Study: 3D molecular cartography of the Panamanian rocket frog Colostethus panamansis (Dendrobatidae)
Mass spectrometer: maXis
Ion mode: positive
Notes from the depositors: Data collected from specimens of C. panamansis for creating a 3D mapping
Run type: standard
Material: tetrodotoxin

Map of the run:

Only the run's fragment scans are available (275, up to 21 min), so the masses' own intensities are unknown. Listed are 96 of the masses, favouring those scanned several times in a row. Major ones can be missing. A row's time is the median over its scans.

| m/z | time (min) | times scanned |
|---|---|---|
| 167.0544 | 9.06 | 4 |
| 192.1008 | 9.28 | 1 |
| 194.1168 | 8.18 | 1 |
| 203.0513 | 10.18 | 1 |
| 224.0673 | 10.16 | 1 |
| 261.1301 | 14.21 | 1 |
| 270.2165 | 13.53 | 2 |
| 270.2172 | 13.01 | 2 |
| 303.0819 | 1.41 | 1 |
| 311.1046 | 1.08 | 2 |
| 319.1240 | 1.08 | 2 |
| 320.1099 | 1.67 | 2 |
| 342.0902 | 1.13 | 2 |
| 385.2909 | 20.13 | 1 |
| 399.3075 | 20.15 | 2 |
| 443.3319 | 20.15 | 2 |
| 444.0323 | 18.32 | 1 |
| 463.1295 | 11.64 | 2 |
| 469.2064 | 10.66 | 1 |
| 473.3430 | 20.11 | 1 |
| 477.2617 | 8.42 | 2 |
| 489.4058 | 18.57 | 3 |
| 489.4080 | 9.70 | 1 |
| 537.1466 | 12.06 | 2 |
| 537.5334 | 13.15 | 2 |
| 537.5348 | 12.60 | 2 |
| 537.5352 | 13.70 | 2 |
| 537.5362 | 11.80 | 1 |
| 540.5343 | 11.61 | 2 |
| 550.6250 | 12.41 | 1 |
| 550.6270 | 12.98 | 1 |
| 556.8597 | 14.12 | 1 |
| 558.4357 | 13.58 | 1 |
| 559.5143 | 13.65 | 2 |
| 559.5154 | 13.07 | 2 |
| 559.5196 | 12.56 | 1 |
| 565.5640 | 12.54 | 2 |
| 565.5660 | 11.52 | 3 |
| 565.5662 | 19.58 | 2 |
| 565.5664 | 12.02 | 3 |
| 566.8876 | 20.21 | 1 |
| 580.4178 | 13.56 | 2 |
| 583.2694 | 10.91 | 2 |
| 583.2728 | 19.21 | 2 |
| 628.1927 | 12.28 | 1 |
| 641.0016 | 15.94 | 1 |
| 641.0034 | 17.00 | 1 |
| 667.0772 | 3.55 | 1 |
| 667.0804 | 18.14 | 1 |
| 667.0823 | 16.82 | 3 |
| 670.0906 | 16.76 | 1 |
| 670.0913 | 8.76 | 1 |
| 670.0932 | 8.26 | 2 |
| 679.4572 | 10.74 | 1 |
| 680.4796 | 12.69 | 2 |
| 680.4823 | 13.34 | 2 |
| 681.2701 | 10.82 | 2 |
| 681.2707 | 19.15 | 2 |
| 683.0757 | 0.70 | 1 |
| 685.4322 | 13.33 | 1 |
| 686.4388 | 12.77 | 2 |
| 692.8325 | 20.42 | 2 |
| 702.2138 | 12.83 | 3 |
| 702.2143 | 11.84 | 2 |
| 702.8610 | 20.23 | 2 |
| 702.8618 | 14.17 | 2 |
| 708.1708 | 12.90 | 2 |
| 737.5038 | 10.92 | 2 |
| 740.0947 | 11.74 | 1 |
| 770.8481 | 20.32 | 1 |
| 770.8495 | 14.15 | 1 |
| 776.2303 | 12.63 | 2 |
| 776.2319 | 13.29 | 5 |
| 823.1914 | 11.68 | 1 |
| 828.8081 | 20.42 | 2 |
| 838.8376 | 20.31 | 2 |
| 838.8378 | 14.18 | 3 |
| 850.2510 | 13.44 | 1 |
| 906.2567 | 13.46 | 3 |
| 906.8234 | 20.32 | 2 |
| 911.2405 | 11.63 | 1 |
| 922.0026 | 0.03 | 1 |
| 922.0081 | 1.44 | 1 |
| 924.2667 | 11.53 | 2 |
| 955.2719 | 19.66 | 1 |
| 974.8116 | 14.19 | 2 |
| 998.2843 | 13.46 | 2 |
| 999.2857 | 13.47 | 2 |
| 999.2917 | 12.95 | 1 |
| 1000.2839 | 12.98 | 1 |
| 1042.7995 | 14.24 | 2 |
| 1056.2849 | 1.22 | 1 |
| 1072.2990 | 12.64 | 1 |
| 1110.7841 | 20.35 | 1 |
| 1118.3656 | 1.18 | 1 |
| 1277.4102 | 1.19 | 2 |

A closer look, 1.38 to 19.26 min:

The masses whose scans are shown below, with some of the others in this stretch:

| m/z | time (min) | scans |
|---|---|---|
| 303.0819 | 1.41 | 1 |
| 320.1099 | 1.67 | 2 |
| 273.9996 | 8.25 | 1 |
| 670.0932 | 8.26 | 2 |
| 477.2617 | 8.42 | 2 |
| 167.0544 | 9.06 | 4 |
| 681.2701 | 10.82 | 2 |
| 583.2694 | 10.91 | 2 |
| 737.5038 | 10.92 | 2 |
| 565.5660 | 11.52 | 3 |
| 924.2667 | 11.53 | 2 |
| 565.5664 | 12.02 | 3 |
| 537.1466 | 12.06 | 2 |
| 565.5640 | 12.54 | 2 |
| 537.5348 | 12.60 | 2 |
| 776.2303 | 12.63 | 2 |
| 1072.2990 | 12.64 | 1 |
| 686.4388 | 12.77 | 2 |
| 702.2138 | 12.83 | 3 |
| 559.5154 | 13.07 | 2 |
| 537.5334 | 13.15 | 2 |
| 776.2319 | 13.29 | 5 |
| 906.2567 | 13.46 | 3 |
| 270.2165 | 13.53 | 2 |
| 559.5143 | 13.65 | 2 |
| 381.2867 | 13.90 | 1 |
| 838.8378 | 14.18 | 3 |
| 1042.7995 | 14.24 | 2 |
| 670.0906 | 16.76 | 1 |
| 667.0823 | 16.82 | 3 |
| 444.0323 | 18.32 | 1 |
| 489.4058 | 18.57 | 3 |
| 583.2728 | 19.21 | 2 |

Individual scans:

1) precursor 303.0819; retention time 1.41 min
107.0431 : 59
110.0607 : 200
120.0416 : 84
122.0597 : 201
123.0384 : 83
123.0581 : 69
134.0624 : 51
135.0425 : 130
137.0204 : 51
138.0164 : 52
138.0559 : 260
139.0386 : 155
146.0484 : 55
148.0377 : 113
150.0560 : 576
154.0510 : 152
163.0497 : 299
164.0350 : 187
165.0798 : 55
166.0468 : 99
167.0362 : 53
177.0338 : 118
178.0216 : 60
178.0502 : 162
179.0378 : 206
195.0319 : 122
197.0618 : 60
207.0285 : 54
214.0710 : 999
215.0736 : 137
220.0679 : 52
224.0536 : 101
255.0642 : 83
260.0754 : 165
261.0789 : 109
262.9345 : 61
Mass differences fit HNCO to 260.0754. Tentative formulas, best first: C15H15N2O3S+ 0.11. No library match.

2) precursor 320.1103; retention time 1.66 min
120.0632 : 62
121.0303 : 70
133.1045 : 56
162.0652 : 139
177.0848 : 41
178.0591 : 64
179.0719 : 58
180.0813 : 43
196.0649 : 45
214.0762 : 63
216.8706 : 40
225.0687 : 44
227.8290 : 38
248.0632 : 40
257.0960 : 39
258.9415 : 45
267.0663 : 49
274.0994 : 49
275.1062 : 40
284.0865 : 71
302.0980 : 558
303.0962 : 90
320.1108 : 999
Tentatively Tetrodotoxin, N=C1NC(O)C2C3OC4(O)OC(C(O)C2(N1)C4O)C3(O)CO or a related isomer (C11H17N3O8, [M+H]+). Confidence 0.60. Likely class: Diazanaphthalenes.
Candidates for C11H17N3O8 [M+H]+, with the chance of each:
- Tetrodotoxin, N=C1NC(O)C2C3OC4(O)OC(C(O)C2(N1)C4O)C3(O)CO: 0.39
- N=C1NC2OC(C(=O)O)C3(N1)C(O)C(O)C(O)(CO)C(O)C23: 0.03
- something else: 0.58
Peaks:
- 320.1108 C11H18N3O8+ (precursor)
- 302.0980 C11H16N3O7+
- 284.0865 C11H14N3O6+
- 179.0719 C10H11O3+
- 162.0652 C8H8N3O+
- 121.0303 C7H5O2+

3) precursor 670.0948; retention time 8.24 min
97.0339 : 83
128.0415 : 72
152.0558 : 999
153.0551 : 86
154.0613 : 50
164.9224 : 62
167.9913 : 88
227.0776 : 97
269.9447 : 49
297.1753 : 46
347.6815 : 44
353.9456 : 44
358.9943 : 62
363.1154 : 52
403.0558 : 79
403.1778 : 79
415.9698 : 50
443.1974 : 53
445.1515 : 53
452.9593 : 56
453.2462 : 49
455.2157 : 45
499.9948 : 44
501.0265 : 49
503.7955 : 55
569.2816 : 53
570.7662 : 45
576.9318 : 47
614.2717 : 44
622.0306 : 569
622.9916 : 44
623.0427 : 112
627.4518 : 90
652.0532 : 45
Ion formula probably C19H26N7O16P2+. A better scan would help confirm this. Confidence 0.69.
Candidates for C19H25N7O16P2 [M+H]+, with the chance of each:
- Nc1nc2c(ncn2C2OC(CO)C(OP(=O)(O)OCC3OC(n4ccc(=O)[nH]c4=O)C(O)C3OP(=O)(O)O)C2O)c(=O)[nH]1: 0.13
- Nc1nc2c(ncn2C2OC(COP(=O)(O)OP(=O)(O)OCC3OC(n4ccc(=O)[nH]c4=O)C(O)C3O)C(O)C2O)c(=O)[nH]1: 0.11
- Nc1nc2c(ncn2C2OC(COP(=O)(O)O)C(OP(=O)(O)OCC3OC(n4ccc(=O)[nH]c4=O)C(O)C3O)C2O)c(=O)[nH]1: 0.05
- Nc1nc2c(ncn2C2OC(COP(=O)(OCC3OC(n4ccc(=O)[nH]c4=O)C(O)C3O)OP(=O)(O)O)C(O)C2O)c(=O)[nH]1: 0.03
- Nc1nc2c(ncn2C2OC(COP(=O)(O)O)C(O)C2OP(=O)(O)OCC2OC(n3ccc(=O)[nH]c3=O)C(O)C2O)c(=O)[nH]1: 0.03
- something else: 0.65
Peaks:
- 622.0306 C17H18N7O15P2+

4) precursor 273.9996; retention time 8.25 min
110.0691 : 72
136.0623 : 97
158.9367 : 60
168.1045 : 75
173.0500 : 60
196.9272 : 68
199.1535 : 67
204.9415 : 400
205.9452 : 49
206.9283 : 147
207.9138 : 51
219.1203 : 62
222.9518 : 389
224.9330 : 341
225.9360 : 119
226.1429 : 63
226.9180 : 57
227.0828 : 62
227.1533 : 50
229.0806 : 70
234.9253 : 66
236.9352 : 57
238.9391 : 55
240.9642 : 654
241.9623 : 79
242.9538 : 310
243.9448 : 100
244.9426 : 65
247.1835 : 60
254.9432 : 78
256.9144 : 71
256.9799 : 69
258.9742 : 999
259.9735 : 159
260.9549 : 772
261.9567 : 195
Likely inorganic or metal-containing ion. Confidence 0.80.

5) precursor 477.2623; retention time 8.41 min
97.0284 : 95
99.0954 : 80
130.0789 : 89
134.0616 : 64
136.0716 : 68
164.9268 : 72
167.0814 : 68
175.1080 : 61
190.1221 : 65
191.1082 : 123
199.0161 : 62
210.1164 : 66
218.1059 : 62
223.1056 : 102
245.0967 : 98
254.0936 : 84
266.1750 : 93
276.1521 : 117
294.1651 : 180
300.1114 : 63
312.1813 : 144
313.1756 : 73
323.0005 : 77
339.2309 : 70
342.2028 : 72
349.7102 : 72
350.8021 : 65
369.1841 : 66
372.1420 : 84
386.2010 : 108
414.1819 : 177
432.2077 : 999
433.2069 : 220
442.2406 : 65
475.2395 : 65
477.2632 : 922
Mass differences fit C2H7N to 432.2077, C3H9NO2 to 386.2010. Formula: undetermined. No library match.

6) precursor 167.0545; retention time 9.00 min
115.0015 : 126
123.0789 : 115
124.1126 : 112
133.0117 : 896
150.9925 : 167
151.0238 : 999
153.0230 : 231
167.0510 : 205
Ion formula probably C5H11O6+. Confidence 0.86.
Candidates for C5H10O6 [M+H]+, with the chance of each:
- Xylonic acid, O=C(O)C(O)C(O)C(O)CO: 0.20
- Xylan,Birch, OC1OC(O)C(O)C(O)C1O: 0.05
- something else: 0.75
Peaks:
- 151.0238 C4H7O6+
- 133.0117 C4H5O5+
- 115.0015 C4H3O4+

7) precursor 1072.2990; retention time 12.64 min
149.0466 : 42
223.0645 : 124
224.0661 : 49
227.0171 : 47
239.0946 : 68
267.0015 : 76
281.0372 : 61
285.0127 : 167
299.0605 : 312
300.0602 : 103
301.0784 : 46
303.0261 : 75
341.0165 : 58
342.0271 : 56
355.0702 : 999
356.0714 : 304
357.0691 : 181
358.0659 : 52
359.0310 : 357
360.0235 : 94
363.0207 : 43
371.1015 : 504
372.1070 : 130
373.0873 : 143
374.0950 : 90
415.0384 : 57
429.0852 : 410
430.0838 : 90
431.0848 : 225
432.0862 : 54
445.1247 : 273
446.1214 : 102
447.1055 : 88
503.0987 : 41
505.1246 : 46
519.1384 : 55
Likely siloxane background ion. Confidence 0.95.

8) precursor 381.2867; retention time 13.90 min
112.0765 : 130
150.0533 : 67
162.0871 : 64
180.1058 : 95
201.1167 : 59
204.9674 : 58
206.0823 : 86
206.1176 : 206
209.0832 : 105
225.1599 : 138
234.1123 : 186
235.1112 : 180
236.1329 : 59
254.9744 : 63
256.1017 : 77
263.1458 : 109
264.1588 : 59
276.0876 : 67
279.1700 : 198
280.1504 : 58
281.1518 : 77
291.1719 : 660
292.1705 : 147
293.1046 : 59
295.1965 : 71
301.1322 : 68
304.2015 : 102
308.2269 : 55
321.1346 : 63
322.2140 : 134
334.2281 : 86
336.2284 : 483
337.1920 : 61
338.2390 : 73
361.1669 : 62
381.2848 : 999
Ion formula probably C20H37N4O3+. A better scan would help confirm this.

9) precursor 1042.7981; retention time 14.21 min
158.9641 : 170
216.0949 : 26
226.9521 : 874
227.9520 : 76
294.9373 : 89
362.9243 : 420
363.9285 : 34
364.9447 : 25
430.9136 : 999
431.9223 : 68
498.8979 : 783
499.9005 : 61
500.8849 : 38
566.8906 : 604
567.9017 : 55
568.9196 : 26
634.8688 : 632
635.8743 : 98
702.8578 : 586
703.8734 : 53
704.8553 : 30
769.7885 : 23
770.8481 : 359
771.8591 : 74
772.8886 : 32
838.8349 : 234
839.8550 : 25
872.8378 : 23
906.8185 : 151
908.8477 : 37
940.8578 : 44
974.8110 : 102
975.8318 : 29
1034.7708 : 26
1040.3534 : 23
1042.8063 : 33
Likely salt cluster ion. Confidence 0.95.

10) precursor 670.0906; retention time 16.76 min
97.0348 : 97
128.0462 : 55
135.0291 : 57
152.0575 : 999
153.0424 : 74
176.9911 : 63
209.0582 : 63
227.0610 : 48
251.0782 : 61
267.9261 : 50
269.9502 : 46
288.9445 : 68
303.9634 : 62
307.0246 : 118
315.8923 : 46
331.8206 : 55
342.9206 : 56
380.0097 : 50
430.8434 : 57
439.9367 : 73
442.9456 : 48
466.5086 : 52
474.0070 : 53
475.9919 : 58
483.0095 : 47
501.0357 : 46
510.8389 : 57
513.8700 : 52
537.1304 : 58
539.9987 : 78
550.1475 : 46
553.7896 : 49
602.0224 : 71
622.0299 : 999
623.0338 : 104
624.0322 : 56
Ion formula probably C19H26N7O16P2+. Confidence 0.58.
Candidates for C19H25N7O16P2 [M+H]+, with the chance of each:
- Nc1nc2c(ncn2C2OC(CO)C(OP(=O)(O)OCC3OC(n4ccc(=O)[nH]c4=O)C(O)C3OP(=O)(O)O)C2O)c(=O)[nH]1: 0.21
- Nc1nc2c(ncn2C2OC(COP(=O)(O)OP(=O)(O)OCC3OC(n4ccc(=O)[nH]c4=O)C(O)C3O)C(O)C2O)c(=O)[nH]1: 0.06
- Nc1nc2c(ncn2C2OC(COP(=O)(O)O)C(OP(=O)(O)OCC3OC(n4ccc(=O)[nH]c4=O)C(O)C3O)C2O)c(=O)[nH]1: 0.06
- Nc1nc2c(ncn2C2OC(COP(=O)(O)O)C(O)C2OP(=O)(O)OCC2OC(n3ccc(=O)[nH]c3=O)C(O)C2O)c(=O)[nH]1: 0.06
- Nc1nc2c(ncn2C2OC(COP(=O)(OCC3OC(n4ccc(=O)[nH]c4=O)C(O)C3O)OP(=O)(O)O)C(O)C2O)c(=O)[nH]1: 0.04
- something else: 0.57
Peaks:
- 622.0299 C17H18N7O15P2+
- 602.0224 C14H18N7O16P2+
- 315.8923 C4NO12P2+

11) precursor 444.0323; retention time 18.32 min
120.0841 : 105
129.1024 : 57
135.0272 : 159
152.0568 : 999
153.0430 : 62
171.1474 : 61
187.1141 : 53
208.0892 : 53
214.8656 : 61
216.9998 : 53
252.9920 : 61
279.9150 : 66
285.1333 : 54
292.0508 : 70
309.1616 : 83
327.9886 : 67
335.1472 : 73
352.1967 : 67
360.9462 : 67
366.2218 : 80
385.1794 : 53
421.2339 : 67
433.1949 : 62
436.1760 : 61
Tentatively Guanosine diphosphate, Nc1nc(=O)c2ncn(C3OC(COP(=O)(O)OP(=O)(O)O)C(O)C3O)c2[nH]1 or a related isomer (C10H15N5O11P2, [M+H]+). Confidence 0.60.
Candidates for C10H15N5O11P2 [M+H]+, with the chance of each:
- Guanosine diphosphate, Nc1nc(=O)c2ncn(C3OC(COP(=O)(O)OP(=O)(O)O)C(O)C3O)c2[nH]1: 0.39
- Nc1nc2c(ncn2C2OC(CO)C(OP(=O)(O)OP(=O)(O)O)C2O)c(=O)[nH]1: 0.04
- something else: 0.57
Peaks:
- 279.9150 C4N3O8P2+
- 129.1024 C6H13N2O+

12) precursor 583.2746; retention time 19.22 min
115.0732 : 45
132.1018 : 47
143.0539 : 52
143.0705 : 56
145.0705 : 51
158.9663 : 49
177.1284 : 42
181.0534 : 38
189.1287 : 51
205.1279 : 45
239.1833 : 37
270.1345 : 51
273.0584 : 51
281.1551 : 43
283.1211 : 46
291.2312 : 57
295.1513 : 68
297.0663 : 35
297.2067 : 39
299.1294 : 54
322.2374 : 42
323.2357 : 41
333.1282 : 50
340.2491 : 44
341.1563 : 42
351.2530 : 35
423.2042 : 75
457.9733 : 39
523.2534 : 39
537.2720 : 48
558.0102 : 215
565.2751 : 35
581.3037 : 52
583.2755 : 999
Mass differences fit CH2O2 to 537.2720, C2H4O2 to 523.2534. Formula: undetermined. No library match.

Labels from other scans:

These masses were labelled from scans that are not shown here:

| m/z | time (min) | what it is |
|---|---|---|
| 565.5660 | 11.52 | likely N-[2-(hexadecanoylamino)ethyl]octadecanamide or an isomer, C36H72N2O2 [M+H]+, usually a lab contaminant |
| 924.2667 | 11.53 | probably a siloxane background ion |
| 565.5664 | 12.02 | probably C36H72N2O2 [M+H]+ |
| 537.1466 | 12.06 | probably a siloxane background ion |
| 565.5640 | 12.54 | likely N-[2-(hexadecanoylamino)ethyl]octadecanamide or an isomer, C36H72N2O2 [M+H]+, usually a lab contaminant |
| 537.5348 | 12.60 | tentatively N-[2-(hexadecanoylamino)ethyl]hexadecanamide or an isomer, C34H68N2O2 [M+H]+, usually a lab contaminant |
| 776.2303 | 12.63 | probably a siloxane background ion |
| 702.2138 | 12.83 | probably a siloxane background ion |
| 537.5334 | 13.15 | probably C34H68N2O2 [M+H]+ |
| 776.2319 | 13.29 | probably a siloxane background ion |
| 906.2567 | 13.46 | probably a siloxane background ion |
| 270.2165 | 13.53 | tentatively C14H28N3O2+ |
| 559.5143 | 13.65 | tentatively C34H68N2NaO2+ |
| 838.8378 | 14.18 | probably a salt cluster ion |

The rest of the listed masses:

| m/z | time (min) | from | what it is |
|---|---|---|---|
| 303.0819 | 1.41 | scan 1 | not assigned |
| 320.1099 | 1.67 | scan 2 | tentatively Tetrodotoxin or an isomer, C11H17N3O8 [M+H]+ |
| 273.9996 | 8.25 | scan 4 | probably an inorganic or metal-containing ion |
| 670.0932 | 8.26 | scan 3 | tentatively C19H26N7O16P2+ |
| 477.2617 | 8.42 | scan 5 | not assigned |
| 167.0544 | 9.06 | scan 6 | tentatively C5H11O6+ |
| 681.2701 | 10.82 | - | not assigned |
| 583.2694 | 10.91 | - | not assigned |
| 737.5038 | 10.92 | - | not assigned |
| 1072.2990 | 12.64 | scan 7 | probably a siloxane background ion |
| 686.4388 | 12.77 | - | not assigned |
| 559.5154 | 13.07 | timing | probably [M+Na]+ of the molecule that gives 537.5334 (C34H68N2O2) |
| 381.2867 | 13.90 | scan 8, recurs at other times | tentatively C20H37N4O3+ (perhaps background, or a peak's tail) |
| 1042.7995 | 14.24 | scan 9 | probably a salt cluster ion |
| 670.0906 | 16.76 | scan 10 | tentatively C19H26N7O16P2+ |
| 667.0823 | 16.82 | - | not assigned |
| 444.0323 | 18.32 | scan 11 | tentatively Guanosine diphosphate or an isomer, C10H15N5O11P2 [M+H]+ |
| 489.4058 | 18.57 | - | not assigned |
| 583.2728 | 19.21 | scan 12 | not assigned |

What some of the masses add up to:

- At 13.15 min, 2 masses probably come from one molecule, C34H68N2O2: 537.5334 [M+H]+ and 559.5154 [M+Na]+.